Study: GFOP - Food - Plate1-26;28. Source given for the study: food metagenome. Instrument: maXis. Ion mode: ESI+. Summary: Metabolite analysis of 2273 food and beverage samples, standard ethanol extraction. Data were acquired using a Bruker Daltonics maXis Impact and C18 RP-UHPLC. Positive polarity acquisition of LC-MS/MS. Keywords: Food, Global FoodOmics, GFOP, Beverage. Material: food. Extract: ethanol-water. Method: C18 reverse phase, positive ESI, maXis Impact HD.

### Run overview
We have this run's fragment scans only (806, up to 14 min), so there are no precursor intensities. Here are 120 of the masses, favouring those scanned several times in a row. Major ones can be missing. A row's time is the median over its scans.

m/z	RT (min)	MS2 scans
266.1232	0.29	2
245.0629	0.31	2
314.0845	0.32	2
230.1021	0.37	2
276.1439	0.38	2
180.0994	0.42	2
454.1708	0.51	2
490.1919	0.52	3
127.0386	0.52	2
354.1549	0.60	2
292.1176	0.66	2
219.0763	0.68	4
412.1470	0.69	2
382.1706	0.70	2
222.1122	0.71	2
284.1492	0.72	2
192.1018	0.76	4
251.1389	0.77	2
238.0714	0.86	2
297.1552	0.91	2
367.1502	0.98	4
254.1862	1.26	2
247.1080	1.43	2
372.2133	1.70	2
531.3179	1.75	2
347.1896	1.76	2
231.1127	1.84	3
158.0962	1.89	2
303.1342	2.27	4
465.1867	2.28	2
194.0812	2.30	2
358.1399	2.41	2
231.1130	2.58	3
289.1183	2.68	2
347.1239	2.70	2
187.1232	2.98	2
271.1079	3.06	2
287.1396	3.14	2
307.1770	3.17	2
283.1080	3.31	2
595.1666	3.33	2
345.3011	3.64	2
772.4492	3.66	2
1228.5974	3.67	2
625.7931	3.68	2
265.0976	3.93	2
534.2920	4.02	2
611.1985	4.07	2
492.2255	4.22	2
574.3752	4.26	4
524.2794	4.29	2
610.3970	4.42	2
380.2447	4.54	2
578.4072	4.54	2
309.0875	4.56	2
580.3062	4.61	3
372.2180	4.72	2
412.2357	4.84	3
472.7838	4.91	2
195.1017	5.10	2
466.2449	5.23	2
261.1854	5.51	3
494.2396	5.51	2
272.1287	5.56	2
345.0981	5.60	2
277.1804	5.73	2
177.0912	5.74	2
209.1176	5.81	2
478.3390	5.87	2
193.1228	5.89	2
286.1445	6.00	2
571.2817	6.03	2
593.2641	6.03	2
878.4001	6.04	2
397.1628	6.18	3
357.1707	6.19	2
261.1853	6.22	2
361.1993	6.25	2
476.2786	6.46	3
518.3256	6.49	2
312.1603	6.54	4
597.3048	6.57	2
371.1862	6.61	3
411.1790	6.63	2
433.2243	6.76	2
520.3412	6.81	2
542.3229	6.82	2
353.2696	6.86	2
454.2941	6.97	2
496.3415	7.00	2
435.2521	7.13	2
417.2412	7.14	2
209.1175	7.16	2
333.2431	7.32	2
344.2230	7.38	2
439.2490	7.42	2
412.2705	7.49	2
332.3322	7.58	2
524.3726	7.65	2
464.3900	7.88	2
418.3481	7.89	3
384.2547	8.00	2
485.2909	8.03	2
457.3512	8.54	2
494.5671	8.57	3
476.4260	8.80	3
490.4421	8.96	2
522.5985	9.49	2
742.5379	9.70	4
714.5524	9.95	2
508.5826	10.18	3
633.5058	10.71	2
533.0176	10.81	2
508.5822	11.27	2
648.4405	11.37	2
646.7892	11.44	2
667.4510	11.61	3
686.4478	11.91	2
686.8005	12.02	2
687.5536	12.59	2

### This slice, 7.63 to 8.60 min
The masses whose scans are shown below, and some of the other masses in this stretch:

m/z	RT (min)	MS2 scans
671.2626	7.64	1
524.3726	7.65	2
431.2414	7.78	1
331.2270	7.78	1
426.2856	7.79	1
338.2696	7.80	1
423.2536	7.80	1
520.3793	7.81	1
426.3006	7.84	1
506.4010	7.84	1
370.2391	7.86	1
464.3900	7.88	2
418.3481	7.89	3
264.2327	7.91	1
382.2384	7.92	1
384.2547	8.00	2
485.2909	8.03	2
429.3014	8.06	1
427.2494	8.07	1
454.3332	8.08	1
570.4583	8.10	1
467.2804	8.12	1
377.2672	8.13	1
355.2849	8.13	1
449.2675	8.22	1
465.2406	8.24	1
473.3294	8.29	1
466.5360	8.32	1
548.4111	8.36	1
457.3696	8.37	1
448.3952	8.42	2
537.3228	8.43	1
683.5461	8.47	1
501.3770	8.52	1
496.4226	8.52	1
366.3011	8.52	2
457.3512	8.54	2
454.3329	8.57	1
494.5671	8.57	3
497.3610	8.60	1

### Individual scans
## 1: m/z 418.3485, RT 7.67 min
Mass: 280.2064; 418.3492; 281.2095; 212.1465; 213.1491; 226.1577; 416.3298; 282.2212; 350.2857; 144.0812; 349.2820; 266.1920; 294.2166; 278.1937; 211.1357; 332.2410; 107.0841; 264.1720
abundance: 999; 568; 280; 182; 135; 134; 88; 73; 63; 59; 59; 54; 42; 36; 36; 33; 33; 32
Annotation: Formula candidates: C30H44N+ 0.52. If right, neutral C30H43N, [M+H]+. Assuming C30H44N+: fragments: 282.2212 C20H28N+, 280.2064 C20H26N+, 144.0812 C10H10N+.

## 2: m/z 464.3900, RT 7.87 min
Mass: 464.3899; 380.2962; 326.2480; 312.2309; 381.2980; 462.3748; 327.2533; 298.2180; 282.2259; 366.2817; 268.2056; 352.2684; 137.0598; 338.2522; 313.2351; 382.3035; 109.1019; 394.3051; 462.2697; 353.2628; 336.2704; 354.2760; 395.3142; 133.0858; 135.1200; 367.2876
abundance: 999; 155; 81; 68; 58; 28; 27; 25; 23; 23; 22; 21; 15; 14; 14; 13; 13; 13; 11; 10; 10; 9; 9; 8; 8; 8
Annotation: Low-mass fragments fit 137.0598 C8H9O2+, 133.0858 C6H13O3+.

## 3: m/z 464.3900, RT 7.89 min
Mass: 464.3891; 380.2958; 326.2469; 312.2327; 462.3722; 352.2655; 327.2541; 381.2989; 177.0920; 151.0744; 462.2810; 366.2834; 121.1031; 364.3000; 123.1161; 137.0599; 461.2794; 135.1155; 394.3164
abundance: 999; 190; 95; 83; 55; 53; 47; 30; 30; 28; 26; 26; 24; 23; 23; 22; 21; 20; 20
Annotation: Formula candidates: C32H50NO+ 0.71. Assuming C32H50NO+: peaks explained: 380.2958 C26H38NO+, 364.3000 C26H38N+, 326.2469 C22H32NO+, 312.2327 C21H30NO+, 123.1161 C9H15+.

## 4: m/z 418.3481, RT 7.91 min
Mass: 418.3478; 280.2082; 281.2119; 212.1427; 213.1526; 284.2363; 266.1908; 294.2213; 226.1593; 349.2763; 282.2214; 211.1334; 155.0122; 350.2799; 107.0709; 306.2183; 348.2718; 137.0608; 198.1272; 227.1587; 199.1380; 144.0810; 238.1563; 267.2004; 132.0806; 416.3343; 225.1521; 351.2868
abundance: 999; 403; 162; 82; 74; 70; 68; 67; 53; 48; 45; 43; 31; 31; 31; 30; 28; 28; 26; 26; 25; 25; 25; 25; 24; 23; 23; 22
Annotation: Low-mass fragments fit 144.0810 C10H10N+, 132.0806 C9H10N+.

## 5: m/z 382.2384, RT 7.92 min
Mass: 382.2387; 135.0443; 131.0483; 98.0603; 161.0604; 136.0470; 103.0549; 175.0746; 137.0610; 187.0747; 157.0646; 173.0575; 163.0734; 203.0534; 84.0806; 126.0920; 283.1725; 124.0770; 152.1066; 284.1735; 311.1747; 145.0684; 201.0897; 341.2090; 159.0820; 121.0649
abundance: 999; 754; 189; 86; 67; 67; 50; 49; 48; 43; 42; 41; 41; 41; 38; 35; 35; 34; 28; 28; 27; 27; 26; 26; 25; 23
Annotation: Tentatively O=C(C=CC=CCCCCCCC=Cc1ccc2c(c1)OCO2)N1CCCC1 or a related isomer (C24H31NO3, [M+H]+). Likely class: Benzodioxoles.
Assigned peaks:
382.2387 C24H32NO3+ (precursor)
187.0747 C12H11O2+
175.0746 C11H11O2+
161.0604 C10H9O2+
157.0646 C11H9O+
135.0443 C8H7O2+
131.0483 C9H7O+
126.0920 C7H12NO+
103.0549 C8H7+
98.0603 C5H8NO+
84.0806 C5H10N+

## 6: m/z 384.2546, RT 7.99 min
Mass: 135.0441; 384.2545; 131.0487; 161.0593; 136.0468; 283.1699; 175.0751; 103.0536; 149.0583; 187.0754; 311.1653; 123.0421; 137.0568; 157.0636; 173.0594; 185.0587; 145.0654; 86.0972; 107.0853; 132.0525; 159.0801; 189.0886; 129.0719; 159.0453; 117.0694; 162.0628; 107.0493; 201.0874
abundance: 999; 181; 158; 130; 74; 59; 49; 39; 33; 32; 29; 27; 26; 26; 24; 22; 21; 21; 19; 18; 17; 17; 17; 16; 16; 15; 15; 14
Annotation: Neutral formula C24H33NO3 ([M+H]+); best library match guineensine, SMILES CC(C)CNC(=O)C=CC=CCCCCCCC=Cc1ccc2c(c1)OCO2. Branching and double-bond position are not determined by this spectrum. Class: Organoheterocyclic compounds / Benzodioxoles.
Assigned peaks:
384.2545 C24H34NO3+ (precursor)
311.1653 C20H23O3+ (C4H11N lost)
283.1699 C19H23O2+
187.0754 C12H11O2+
185.0587 C12H9O2+
175.0751 C11H11O2+
173.0594 C11H9O2+
161.0593 C10H9O2+
159.0801 C11H11O+
145.0654 C10H9O+
135.0441 C8H7O2+
131.0487 C9H7O+
117.0694 C9H9+
107.0493 C7H7O+
103.0536 C8H7+
86.0972 C5H12N+

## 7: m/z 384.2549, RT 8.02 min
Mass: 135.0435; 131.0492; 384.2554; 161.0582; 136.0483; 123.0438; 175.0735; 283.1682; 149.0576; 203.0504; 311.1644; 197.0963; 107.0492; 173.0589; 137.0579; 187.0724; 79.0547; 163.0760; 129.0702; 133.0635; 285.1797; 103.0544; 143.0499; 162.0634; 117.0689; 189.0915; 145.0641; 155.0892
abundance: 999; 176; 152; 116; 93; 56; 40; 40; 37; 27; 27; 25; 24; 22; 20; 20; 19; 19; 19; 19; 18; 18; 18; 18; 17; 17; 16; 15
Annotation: Putatively guineensine (C24H33NO3, [M+H]+): CC(C)CNC(=O)C=CC=CCCCCCCC=Cc1ccc2c(c1)OCO2 Chain isomers are possible. Class: Benzodioxoles.
Assigned peaks:
384.2554 C24H34NO3+ (precursor)
311.1644 C20H23O3+ (C4H11N lost)
283.1682 C19H23O2+
189.0915 C12H13O2+
173.0589 C11H9O2+
163.0760 C10H11O2+
145.0641 C10H9O+
143.0499 C10H7O+
135.0435 C8H7O2+
131.0492 C9H7O+
129.0702 C10H9+
123.0438 C7H7O2+
107.0492 C7H7O+
103.0544 C8H7+
79.0547 C6H7+

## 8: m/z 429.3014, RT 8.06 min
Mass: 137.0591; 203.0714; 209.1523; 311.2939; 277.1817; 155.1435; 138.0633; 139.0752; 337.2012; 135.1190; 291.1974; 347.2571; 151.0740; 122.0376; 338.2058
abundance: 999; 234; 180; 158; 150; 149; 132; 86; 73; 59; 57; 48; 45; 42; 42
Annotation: Ion formula probably C27H41O4+.
Assigned peaks:
347.2571 C22H35O3+ (C5H6O lost)
155.1435 C10H19O+
139.0752 C8H11O2+
137.0591 C8H9O2+

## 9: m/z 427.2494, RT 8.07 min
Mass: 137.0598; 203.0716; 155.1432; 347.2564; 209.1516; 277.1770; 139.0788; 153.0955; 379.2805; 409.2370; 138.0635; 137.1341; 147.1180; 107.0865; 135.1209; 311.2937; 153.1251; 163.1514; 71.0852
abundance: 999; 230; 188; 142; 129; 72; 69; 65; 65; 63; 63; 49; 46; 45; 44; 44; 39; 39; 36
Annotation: Ion formula probably C26H35O5+.
Assigned peaks:
409.2370 C26H33O4+ (H2O lost)
155.1432 C10H19O+
137.0598 C8H9O2+

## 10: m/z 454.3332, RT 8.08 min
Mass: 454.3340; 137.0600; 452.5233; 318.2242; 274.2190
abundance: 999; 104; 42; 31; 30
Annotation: Ion formula probably C29H44NO3+.
Assigned peaks:
454.3340 C29H44NO3+ (precursor)
137.0600 C8H9O2+

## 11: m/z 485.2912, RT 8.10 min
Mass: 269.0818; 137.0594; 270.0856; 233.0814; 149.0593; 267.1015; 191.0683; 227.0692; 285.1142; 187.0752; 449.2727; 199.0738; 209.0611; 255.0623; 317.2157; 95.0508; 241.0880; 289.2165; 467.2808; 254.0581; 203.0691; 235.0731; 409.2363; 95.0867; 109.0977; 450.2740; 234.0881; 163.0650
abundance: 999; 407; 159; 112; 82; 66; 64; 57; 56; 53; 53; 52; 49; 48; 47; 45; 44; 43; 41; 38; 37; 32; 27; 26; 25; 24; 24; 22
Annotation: Ion formula probably C29H41O6+. Another ion of the same compound would help confirm this.
Assigned peaks:
467.2808 C29H39O5+ (H2O lost)
289.2165 C19H29O2+
269.0818 C16H13O4+
267.1015 C17H15O3+
233.0814 C13H13O4+
187.0752 C12H11O2+
149.0593 C9H9O2+
137.0594 C8H9O2+

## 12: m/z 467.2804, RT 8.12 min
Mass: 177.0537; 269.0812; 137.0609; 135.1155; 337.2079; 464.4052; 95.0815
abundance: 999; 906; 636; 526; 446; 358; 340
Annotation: Ion formula probably C29H39O5+.

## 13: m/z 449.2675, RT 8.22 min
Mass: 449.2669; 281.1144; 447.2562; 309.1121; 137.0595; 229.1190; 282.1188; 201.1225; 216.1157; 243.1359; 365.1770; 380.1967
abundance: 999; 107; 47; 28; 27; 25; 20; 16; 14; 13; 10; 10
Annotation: Ion formula probably C27H38NaO4+.
Assigned peaks:
449.2669 C27H38NaO4+ (precursor)
281.1144 C16H18NaO3+
243.1359 C14H20NaO2+
229.1190 C13H18NaO2+
137.0595 C8H9O2+

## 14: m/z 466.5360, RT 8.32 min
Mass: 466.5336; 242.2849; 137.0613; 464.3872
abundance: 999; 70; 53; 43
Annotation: Ion formula C32H68N+; adduct and structure open.

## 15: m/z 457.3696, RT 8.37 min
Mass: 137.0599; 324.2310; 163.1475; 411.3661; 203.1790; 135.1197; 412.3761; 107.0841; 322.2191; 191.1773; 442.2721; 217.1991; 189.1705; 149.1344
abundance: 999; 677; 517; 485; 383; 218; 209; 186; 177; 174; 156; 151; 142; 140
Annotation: C30H49O3+; most likely C30H48O3 as [M+H]+. No structure assigned.

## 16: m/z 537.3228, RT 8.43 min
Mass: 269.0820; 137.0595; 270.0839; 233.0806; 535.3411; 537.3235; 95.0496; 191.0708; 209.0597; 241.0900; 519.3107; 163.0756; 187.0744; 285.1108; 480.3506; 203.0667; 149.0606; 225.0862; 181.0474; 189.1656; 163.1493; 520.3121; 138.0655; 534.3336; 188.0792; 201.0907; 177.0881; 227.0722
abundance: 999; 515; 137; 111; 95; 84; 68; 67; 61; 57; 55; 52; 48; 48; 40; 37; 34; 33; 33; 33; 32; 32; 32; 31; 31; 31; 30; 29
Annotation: Ion formula probably C33H45O6+.

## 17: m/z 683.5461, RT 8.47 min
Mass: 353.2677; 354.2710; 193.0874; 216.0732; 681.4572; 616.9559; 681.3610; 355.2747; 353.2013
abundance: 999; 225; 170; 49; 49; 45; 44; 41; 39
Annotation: Ion formula C38H76NaO8+; adduct and structure open.
Assigned peaks:
353.2677 C21H37O4+

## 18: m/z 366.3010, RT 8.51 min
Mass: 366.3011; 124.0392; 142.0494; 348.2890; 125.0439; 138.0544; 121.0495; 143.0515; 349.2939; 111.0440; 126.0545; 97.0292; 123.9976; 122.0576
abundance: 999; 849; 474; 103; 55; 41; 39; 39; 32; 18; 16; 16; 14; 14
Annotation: C22H40NO3+; most likely C22H39NO3 as [M+H]+. No structure assigned.
Assigned peaks:
366.3011 C22H40NO3+ (precursor)
348.2890 C22H38NO2+ (H2O lost)
142.0494 C6H8NO3+
138.0544 C7H8NO2+
124.0392 C6H6NO2+

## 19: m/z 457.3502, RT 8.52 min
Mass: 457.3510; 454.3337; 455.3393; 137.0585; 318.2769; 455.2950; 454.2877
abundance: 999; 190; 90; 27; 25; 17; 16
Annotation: Ion formula probably C24H50NaO6+. Another ion of the same compound would help confirm this.

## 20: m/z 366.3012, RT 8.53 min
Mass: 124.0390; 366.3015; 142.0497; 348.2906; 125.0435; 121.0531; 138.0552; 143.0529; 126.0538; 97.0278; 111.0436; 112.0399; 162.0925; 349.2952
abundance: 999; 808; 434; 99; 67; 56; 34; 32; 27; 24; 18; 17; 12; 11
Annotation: C22H40NO3+; most likely C22H39NO3 as [M+H]+. No structure assigned.
Assigned peaks:
366.3015 C22H40NO3+ (precursor)
348.2906 C22H38NO2+ (H2O lost)
142.0497 C6H8NO3+
124.0390 C6H6NO2+

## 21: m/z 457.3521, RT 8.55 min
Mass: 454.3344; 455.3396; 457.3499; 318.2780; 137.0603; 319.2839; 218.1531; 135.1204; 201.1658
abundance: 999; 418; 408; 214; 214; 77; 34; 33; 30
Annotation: Ion formula probably C24H50NaO6+. Another ion of the same compound would help confirm this. Much of the strong signal is not assigned to this ion.

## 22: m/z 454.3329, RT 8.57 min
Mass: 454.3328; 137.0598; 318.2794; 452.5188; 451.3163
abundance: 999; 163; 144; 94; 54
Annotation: C29H44NO3+; most likely C29H43NO3 as [M+H]+. No structure assigned.
Assigned peaks:
454.3328 C29H44NO3+ (precursor)
318.2794 C21H36NO+
137.0598 C8H9O2+
Chance of each structure for C29H43NO3 [M+H]+:
CCCCCC=CCC=CCC=CCC=CCCCC(=O)N(C)Cc1ccc(O)c(OC)c1 0.12
CCCCCCC=CCC=CCC=CCC=CCCCC(=O)NCc1ccc(O)c(OC)c1 (in silico) 0.10
none of these 0.78

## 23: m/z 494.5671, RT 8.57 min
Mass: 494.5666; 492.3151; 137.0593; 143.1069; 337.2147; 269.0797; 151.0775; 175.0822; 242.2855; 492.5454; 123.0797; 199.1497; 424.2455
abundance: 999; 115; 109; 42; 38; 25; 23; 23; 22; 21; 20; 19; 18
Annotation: Ion formula probably C34H72N+.

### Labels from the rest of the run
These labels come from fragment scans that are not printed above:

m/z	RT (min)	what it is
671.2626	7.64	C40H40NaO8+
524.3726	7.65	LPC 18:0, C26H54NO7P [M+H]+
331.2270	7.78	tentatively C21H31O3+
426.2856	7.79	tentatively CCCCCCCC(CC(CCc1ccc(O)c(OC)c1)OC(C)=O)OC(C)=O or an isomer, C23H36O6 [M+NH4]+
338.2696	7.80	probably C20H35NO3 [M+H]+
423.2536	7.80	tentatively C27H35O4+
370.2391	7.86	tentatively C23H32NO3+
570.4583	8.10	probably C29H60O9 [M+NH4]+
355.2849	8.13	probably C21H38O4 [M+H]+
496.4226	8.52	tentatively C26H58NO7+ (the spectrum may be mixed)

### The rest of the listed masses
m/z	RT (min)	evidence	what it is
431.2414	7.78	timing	probably [M+Na]+ of the molecule that gives 426.2856 (C23H36O6)
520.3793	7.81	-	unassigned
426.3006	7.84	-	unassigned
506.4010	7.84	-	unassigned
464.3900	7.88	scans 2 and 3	unassigned
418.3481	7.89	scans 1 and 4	unassigned
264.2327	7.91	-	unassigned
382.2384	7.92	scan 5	tentatively O=C(C=CC=CCCCCCCC=Cc1ccc2c(c1)OCO2)N1CCCC1 or an isomer, C24H31NO3 [M+H]+
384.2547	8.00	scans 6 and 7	putatively guineensine or an isomer, C24H33NO3 [M+H]+
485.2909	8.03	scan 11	tentatively C29H41O6+
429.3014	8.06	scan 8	tentatively C27H41O4+
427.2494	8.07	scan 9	tentatively C26H35O5+
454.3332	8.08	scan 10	tentatively C29H44NO3+
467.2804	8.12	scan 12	tentatively C29H39O5+
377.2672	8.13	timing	probably [M+Na]+ of the molecule that gives 355.2849 (C21H38O4)
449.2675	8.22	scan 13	tentatively C27H38NaO4+
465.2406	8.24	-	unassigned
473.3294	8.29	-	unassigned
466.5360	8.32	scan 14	probably C32H68N+
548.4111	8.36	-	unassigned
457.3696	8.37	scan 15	probably C30H48O3 [M+H]+
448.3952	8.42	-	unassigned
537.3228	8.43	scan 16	tentatively C33H45O6+
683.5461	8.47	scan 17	C38H76NaO8+
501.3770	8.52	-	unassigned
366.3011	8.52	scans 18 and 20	probably C22H39NO3 [M+H]+
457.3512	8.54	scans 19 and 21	tentatively C24H50NaO6+
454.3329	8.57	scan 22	probably C29H43NO3 [M+H]+
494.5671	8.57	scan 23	tentatively C34H72N+
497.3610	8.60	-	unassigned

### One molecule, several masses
- At 7.79 min, 2 masses probably come from one molecule, tentatively CCCCCCCC(CC(CCc1ccc(O)c(OC)c1)OC(C)=O)OC(C)=O or an isomer (C23H36O6): 426.2856 [M+NH4]+ and 431.2414 [M+Na]+.
- At 8.13 min, 2 masses probably come from one molecule, C21H38O4: 355.2849 [M+H]+ and 377.2672 [M+Na]+.